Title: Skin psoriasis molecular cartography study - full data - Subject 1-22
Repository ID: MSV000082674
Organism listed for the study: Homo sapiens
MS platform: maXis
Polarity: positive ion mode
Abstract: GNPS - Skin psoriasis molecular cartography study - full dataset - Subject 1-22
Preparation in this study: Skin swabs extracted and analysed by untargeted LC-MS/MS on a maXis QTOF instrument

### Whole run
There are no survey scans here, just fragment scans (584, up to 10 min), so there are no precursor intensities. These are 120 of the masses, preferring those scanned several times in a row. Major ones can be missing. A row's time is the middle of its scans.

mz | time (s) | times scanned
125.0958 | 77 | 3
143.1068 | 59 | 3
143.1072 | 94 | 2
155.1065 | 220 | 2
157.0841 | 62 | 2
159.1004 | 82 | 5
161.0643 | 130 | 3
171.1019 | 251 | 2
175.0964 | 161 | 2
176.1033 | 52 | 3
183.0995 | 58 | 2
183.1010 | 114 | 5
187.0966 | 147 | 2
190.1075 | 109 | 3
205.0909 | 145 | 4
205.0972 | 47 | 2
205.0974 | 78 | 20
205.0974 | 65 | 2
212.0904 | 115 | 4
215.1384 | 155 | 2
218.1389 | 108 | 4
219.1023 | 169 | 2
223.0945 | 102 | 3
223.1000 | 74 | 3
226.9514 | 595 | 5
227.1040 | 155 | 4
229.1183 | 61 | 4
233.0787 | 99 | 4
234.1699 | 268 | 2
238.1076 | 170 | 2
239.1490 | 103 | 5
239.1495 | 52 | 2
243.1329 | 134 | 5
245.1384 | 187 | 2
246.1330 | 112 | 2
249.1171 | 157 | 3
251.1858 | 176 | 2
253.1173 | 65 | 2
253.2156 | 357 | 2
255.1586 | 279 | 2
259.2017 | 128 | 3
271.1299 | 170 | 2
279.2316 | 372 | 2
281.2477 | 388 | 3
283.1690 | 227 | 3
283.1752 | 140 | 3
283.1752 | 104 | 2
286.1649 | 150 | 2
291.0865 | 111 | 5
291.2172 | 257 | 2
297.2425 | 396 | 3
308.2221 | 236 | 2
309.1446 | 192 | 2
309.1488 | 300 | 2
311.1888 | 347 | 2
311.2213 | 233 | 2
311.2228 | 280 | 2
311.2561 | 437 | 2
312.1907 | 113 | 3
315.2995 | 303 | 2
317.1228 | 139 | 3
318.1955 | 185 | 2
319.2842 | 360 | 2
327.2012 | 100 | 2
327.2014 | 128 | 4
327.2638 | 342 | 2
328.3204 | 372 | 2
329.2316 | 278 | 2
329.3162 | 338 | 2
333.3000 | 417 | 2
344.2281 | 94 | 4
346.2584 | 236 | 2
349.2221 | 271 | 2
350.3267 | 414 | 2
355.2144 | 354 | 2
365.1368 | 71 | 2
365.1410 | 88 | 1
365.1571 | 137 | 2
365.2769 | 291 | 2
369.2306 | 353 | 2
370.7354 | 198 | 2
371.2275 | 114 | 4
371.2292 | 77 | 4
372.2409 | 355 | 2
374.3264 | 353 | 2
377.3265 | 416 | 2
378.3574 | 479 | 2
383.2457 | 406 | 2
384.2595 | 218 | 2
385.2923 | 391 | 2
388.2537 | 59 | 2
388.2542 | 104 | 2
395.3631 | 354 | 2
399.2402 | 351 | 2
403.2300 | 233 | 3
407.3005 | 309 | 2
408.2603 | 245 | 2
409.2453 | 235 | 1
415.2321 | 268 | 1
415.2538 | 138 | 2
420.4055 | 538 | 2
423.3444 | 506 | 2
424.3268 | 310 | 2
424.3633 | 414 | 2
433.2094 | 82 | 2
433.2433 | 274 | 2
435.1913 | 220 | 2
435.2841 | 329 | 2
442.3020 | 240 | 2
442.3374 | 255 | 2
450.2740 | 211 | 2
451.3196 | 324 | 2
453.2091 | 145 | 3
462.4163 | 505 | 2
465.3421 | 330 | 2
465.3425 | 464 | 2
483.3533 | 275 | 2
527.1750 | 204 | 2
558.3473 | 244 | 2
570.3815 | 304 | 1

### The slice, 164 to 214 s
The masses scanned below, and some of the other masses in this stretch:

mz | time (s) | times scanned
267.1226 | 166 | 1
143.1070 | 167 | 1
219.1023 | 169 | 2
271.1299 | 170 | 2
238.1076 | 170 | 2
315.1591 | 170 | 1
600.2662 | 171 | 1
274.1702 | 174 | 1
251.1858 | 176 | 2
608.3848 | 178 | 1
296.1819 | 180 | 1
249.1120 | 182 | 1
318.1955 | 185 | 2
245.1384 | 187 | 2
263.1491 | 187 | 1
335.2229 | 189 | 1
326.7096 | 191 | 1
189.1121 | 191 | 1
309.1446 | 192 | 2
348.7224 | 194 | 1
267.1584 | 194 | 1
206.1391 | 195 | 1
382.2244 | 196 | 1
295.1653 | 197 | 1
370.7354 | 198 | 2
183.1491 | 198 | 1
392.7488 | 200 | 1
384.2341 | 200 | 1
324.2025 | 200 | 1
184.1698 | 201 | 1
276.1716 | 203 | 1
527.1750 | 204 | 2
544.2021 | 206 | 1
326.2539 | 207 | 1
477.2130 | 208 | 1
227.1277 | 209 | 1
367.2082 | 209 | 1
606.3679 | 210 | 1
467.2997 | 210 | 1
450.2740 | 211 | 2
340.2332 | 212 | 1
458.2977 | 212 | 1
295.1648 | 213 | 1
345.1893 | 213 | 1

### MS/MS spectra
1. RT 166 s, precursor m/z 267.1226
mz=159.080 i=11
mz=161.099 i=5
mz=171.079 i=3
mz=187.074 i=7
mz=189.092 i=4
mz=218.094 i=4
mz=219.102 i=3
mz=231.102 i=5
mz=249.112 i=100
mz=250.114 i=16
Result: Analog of Citrinin (CC1=c2c(C)c(O)c(C(=O)O)c(O)c2=COC1C); mass difference +16.0313, +CH4. Ion C14H19O5+, neutral C14H18O5. Treat the relationship as a lead only.
Annotated peaks: 159.080 C11H11O+ | 187.074 C12H11O2+ | 219.102 C13H15O3+ (loss of CH4O2) | 231.102 C14H15O3+ (loss of 2 H2O) | 249.112 C14H17O4+ (loss of H2O)

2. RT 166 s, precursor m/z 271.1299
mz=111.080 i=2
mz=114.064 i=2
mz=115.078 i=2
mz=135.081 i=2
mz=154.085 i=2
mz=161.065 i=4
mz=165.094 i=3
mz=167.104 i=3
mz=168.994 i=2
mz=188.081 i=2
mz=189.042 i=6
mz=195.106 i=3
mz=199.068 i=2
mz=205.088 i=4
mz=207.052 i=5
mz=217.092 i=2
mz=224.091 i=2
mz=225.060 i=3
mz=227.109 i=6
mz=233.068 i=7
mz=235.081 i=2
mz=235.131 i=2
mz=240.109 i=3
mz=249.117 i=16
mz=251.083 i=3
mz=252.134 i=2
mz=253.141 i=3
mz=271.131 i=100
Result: By mass alone: 135.081 C9H11O+. Formula: undetermined. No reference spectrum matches.

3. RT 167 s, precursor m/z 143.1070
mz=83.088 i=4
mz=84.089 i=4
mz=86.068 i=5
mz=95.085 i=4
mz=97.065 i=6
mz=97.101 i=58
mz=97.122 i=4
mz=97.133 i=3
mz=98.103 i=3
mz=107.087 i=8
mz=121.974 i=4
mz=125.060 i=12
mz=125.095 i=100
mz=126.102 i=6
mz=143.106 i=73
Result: C8H15O2+; most likely C8H14O2 as [M+H]+. No structure assigned. Estimated probability 0.96. Likely class: Lactones.
Ranked candidates for C8H14O2 [M+H]+: CCCC1CCCC(=O)O1: 0.21 | gamma-Octanolactone, CCCCC1CCC(=O)O1: 0.12 | something else: 0.67
Annotated peaks: 97.065 C6H9O+ (loss of C2H6O) | 97.101 C7H13+ (loss of CH2O2) | 107.087 C8H11+ (loss of 2 H2O) | 125.095 C8H13O+ (loss of H2O) | 143.106 precursor

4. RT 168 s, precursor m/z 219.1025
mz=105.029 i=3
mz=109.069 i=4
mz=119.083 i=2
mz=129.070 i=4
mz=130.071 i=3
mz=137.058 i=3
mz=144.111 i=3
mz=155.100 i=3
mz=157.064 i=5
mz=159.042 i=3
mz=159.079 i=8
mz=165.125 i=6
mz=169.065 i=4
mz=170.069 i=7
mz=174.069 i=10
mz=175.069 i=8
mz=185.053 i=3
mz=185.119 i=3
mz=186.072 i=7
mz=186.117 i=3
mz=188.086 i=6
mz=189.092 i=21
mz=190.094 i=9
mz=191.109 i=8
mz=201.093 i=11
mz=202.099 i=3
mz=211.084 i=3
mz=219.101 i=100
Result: Tentative composition C13H15O3+.

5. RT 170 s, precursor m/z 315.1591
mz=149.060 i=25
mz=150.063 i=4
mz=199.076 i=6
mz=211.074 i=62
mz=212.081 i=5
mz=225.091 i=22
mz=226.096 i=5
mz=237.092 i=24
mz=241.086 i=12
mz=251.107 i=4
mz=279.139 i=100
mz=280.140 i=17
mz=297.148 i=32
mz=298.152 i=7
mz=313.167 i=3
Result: The ion is C19H23O4+. Estimated probability 1.00.
Annotated peaks: 149.060 C9H9O2+ | 199.076 C13H11O2+ | 211.074 C14H11O2+ | 225.091 C15H13O2+ (loss of C4H10O2) | 237.092 C16H13O2+ | 241.086 C15H13O3+ (loss of C4H10O) | 251.107 C17H15O2+ | 279.139 C19H19O2+ (loss of 2 H2O) | 297.148 C19H21O3+ (loss of H2O)

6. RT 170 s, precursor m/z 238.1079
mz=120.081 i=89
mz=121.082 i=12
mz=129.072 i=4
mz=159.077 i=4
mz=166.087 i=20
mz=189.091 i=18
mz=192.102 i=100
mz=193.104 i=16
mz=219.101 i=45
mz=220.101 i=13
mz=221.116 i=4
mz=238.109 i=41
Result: [M+H]+ of C12H15NO4; best candidate, uncertain: N-lactoyl-phenylalanine, CC(O)C(=O)NC(Cc1ccccc1)C(=O)O. Estimated probability 0.62. Likely class: Carboxylic acids and derivatives.
Ranked candidates for C12H15NO4 [M+H]+: N-lactoyl-phenylalanine, CC(O)C(=O)NC(Cc1ccccc1)C(=O)O: 0.62 | something else: 0.38
Annotated peaks: 120.081 C8H10N+ | 166.087 C9H12NO2+ (loss of C3H4O2) | 192.102 C11H14NO2+ (loss of CH2O2) | 238.109 precursor

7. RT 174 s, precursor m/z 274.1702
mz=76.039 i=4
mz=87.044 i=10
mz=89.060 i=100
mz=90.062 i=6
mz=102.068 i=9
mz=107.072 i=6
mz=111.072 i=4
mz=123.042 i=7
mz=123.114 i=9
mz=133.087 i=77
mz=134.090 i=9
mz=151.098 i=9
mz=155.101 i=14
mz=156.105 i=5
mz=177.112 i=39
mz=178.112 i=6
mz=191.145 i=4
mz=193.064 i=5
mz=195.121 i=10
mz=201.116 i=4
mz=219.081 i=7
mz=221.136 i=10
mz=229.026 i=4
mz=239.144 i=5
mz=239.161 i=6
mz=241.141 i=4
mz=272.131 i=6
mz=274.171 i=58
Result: Formula: undetermined. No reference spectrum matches.

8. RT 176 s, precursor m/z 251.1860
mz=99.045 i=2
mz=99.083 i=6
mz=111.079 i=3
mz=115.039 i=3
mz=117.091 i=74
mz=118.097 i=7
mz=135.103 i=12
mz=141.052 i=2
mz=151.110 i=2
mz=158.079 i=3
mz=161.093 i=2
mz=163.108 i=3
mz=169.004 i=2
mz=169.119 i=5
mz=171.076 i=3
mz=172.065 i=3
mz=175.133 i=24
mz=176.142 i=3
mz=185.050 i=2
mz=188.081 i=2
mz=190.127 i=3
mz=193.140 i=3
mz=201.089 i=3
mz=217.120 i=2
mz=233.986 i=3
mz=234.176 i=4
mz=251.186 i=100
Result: Tentative composition C12H27O5+. Estimated probability 0.57.
Ranked candidates for C12H26O5 [M+H]+: Tetrapropylene glycol, CC(O)COC(C)COC(C)COC(C)CO: 0.15 | something else: 0.85
Annotated peaks: 117.091 C6H13O2+ | 135.103 C6H15O3+ | 175.133 C9H19O3+ (loss of C3H8O2) | 251.186 precursor

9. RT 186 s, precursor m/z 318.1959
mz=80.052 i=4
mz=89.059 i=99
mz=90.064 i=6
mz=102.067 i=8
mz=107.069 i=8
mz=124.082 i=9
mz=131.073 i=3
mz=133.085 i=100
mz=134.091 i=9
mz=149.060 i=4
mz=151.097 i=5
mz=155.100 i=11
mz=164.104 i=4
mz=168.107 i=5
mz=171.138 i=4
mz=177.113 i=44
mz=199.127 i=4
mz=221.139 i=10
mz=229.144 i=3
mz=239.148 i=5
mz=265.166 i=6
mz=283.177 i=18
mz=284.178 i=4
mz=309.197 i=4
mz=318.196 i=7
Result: By mass alone: 107.069 C4H11O3+, 89.059 C4H9O2+. Often a marker: 89.059 (polyethylene glycol unit); isomers are possible. Formula: undetermined. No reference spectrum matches.

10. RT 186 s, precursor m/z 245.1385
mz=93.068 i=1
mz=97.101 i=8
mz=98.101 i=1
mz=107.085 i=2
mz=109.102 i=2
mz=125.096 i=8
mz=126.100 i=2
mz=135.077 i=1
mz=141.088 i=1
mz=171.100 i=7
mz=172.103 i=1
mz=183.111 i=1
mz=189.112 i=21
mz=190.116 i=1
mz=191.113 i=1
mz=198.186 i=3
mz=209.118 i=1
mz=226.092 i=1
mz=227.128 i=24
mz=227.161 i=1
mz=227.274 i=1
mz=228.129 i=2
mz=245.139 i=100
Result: The ion is C12H21O5+. Estimated probability 0.96.
Annotated peaks: 97.101 C7H13+ | 107.085 C8H11+ | 109.102 C8H13+ | 125.096 C8H13O+ | 189.112 C9H17O4+ (loss of C3H4O) | 227.128 C12H19O4+ (loss of H2O) | 245.139 precursor

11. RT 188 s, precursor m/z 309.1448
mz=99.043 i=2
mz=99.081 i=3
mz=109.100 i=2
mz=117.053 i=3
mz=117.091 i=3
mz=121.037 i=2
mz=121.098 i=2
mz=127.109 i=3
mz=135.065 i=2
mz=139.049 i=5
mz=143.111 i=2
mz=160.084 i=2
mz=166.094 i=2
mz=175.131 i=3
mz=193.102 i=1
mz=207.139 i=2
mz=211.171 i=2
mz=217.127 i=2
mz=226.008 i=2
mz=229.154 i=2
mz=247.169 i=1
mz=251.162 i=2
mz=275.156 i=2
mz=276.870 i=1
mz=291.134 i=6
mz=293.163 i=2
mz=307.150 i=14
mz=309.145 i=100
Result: Tentative composition C15H21N2O5+. A better scan would help confirm this.

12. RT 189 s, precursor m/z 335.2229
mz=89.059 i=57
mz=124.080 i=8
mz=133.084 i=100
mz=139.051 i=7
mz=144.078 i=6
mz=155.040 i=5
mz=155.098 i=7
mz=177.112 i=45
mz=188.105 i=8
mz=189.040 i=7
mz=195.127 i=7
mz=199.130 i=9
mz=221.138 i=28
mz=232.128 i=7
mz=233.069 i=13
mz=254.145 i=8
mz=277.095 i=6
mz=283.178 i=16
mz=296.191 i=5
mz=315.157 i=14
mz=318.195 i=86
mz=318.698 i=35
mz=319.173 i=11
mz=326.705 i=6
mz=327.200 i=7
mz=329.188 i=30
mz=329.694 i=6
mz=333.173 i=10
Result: Losses from the precursor: NH3 to 318.195. By mass alone: 89.059 C4H9O2+. Often a marker: 89.059 (polyethylene glycol unit); isomers are possible. Formula: undetermined. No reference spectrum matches.

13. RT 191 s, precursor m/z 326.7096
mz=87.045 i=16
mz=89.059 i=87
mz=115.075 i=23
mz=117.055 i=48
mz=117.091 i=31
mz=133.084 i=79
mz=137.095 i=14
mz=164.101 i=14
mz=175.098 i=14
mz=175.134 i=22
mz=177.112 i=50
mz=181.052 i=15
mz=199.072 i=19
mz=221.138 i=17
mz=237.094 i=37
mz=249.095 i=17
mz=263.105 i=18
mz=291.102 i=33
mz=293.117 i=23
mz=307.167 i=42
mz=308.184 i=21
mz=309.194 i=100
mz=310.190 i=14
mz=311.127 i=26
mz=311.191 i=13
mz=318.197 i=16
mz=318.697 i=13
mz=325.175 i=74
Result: By mass alone: 117.055 C5H9O3+, 89.059 C4H9O2+, 87.045 C4H7O2+. Often a marker: 89.059 (polyethylene glycol unit); isomers are possible. Formula: undetermined. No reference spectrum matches.

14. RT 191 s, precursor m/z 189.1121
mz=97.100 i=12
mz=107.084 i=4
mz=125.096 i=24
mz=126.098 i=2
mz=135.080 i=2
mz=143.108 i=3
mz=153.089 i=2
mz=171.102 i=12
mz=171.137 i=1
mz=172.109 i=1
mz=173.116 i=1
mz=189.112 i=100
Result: Putatively Azelaic acid (C9H16O4, [M+H]+): C(=O)(O)CCCCCCCC(=O)O. (Lipids and lipid-like molecules / Fatty Acyls).
Annotated peaks: 97.100 C7H13+ (loss of C2H4O4) | 125.096 C8H13O+ (loss of CH2O2 + H2O) | 135.080 C9H11O+ (loss of 3 H2O) | 143.108 C8H15O2+ (loss of CH2O2) | 171.102 C9H15O3+ (loss of H2O) | 189.112 precursor

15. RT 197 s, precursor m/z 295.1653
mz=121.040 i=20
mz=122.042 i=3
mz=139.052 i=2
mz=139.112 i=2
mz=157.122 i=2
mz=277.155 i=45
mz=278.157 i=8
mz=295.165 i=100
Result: C15H23N2O4+; most likely C15H22N2O4 as [M+H]+. No structure assigned. A better scan would help confirm this. Estimated probability 0.74.
Annotated peaks: 121.040 C6H5N2O+ | 139.112 C9H15O+ | 157.122 C9H17O2+ | 277.155 C15H21N2O3+ (loss of H2O) | 295.165 precursor

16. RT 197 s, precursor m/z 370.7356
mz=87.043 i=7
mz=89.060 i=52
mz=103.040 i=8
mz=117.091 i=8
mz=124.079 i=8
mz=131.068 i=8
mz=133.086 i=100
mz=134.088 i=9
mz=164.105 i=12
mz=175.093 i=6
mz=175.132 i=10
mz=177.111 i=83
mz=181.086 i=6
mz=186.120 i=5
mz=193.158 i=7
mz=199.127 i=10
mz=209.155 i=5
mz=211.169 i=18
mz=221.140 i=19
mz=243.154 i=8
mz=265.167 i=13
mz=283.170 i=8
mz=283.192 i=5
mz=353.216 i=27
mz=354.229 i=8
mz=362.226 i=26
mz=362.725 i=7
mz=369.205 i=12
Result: By mass alone: 103.040 C4H7O3+, 89.060 C4H9O2+, 87.043 C4H7O2+. Often a marker: 89.060 (polyethylene glycol unit); isomers are possible. Formula: undetermined. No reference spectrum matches.

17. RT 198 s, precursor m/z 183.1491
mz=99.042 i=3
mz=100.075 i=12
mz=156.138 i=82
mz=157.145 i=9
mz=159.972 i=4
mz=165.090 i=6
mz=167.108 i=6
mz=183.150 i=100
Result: C10H19N2O+; most likely C10H18N2O as [M+H]+. No structure assigned. Estimated probability 0.95.
Annotated peaks: 100.075 C5H10NO+ (loss of C5H9N) | 156.138 C9H18NO+ (loss of HCN) | 183.150 precursor

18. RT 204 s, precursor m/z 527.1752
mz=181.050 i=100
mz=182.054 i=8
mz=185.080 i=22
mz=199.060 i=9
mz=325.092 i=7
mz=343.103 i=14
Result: [M+H]+ of C24H30O13; a weak lead is COc1cc(C(=O)OCC2OC(Oc3cc(OC)c(OC)c(OC)c3)C(O)C(O)C2O)cc(OC)c1O or something close to it. Estimated probability 0.53. Likely class: Tannins.
Ranked candidates for C24H30O13 [M+H]+: COc1cc(C(=O)OCC2OC(Oc3cc(OC)c(OC)c(OC)c3)C(O)C(O)C2O)cc(OC)c1O: 0.12 | COc1cc(OC)c(OC2OC(COC(=O)c3cc(OC)c(O)c(OC)c3)C(O)C(O)C2O)c(OC)c1 (in silico): 0.04 | something else: 0.84
Annotated peaks: 181.050 C9H9O4+ | 185.080 C9H13O4+ | 199.060 C9H11O5+ | 325.092 C15H17O8+ | 343.103 C15H19O9+

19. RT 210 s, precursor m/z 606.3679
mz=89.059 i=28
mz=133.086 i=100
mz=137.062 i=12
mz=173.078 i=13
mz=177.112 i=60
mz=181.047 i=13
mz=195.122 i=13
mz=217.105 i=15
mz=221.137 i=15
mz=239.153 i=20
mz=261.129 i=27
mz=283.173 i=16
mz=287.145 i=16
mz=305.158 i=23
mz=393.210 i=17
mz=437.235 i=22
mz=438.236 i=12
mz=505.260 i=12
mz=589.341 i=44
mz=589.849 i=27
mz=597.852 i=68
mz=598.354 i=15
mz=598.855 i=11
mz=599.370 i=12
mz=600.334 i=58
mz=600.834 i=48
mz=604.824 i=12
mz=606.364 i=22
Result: Losses from the precursor: NH3 to 589.341. By mass alone: 89.059 C4H9O2+. Often a marker: 89.059 (polyethylene glycol unit); isomers are possible. Formula: undetermined. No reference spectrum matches.

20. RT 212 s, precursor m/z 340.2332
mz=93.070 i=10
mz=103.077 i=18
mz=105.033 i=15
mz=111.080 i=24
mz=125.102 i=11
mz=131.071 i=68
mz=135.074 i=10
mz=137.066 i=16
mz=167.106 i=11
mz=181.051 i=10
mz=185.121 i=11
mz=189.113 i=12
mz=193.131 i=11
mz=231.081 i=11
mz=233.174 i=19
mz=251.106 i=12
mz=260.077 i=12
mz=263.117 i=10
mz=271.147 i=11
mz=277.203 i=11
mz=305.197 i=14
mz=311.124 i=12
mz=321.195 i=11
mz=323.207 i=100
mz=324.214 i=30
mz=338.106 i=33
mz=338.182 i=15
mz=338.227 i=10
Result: C15H34NO7+; most likely C15H30O7 as [M+NH4]+. No structure assigned. A better scan would help confirm this. Estimated probability 0.88.
Ranked candidates for C15H30O7 [M+NH4]+: CC(O)COC(C)COC(C)COC(C)COC(C)C(=O)O (in silico): 0.15 | something else: 0.85
Annotated peaks: 93.070 C7H9+ | 105.033 C7H5O+ | 111.080 C7H11O+ | 131.071 C6H11O3+ | 167.106 C10H15O2+ | 233.174 C12H25O4+ | 305.197 C15H29O6+ (loss of H2O + NH3) | 323.207 C15H31O7+ (loss of NH3)

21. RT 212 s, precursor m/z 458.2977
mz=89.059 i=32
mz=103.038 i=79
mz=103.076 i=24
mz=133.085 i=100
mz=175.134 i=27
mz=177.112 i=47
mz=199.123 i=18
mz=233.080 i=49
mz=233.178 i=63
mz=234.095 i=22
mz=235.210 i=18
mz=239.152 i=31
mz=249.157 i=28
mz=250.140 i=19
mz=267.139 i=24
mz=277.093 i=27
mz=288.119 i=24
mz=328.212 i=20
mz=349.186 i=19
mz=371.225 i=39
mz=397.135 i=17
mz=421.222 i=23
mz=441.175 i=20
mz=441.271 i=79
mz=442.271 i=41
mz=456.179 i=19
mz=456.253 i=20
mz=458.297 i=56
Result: Losses from the precursor: NH3 to 441.271. By mass alone: 103.076 C5H11O2+, 103.038 C4H7O3+, 89.059 C4H9O2+. Often a marker: 89.059 (polyethylene glycol unit); isomers are possible. Ranked ion formulas (unconfirmed): C20H44NO10+ 0.21. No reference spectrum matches.

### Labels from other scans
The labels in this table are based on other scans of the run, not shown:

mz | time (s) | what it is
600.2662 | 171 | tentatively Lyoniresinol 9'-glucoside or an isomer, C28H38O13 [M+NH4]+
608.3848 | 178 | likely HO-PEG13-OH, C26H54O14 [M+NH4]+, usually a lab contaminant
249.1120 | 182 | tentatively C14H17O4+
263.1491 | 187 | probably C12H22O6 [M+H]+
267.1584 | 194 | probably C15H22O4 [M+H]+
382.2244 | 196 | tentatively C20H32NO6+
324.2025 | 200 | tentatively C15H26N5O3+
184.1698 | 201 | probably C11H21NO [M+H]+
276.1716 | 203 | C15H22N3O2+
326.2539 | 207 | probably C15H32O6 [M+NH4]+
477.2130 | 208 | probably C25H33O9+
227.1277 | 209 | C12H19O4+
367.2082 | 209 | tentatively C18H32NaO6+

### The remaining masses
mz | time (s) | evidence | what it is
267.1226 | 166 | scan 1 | C14H19O5+
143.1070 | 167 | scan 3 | probably C8H14O2 [M+H]+
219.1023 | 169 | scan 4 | tentatively C13H15O3+
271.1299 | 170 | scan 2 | no label
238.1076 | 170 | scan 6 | tentatively N-lactoyl-phenylalanine, C12H15NO4 [M+H]+
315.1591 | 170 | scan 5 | C19H23O4+
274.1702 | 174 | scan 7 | no label
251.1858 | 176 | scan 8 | tentatively C12H27O5+
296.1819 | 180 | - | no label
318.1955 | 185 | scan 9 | no label
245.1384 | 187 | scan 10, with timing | probably [M+H-H2O]+ of the molecule that gives 263.1491 (C12H22O6)
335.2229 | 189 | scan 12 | no label
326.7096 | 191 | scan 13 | no label
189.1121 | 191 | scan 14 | putatively Azelaic acid, C9H16O4 [M+H]+
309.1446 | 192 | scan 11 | tentatively C15H21N2O5+
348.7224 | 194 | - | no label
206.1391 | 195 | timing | probably [M+NH4]+ of the molecule that gives 189.1121 (putatively Azelaic acid)
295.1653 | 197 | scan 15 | probably C15H22N2O4 [M+H]+
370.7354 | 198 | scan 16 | no label
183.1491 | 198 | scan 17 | probably C10H18N2O [M+H]+
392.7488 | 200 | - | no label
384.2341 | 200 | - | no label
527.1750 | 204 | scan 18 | tentatively COc1cc(C(=O)OCC2OC(Oc3cc(OC)c(OC)c(OC)c3)C(O)C(O)C2O)cc(OC)c1O or an isomer, C24H30O13 [M+H]+
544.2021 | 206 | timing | probably [M+NH4]+ of the molecule that gives 527.1750 (C24H30O13)
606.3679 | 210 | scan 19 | no label
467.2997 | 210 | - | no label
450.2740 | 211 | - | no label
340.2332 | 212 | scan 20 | probably C15H30O7 [M+NH4]+
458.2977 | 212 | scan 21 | no label
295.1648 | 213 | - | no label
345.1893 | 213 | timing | probably [M+Na]+ of the molecule that gives 340.2332 (C15H30O7)

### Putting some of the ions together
- At 187 s, 2 masses probably come from one molecule, C12H22O6: 263.1491 [M+H]+ and 245.1384 [M+H-H2O]+.
- At 191 s, 2 masses probably come from one molecule, putatively Azelaic acid (C9H16O4): 189.1121 [M+H]+ and 206.1391 [M+NH4]+.
- At 204 s, 2 masses probably come from one molecule, tentatively COc1cc(C(=O)OCC2OC(Oc3cc(OC)c(OC)c(OC)c3)C(O)C(O)C2O)cc(OC)c1O or an isomer (C24H30O13): 527.1750 [M+H]+ and 544.2021 [M+NH4]+.
- At 212 s, 2 masses probably come from one molecule, C15H30O7: 340.2332 [M+NH4]+ and 345.1893 [M+Na]+.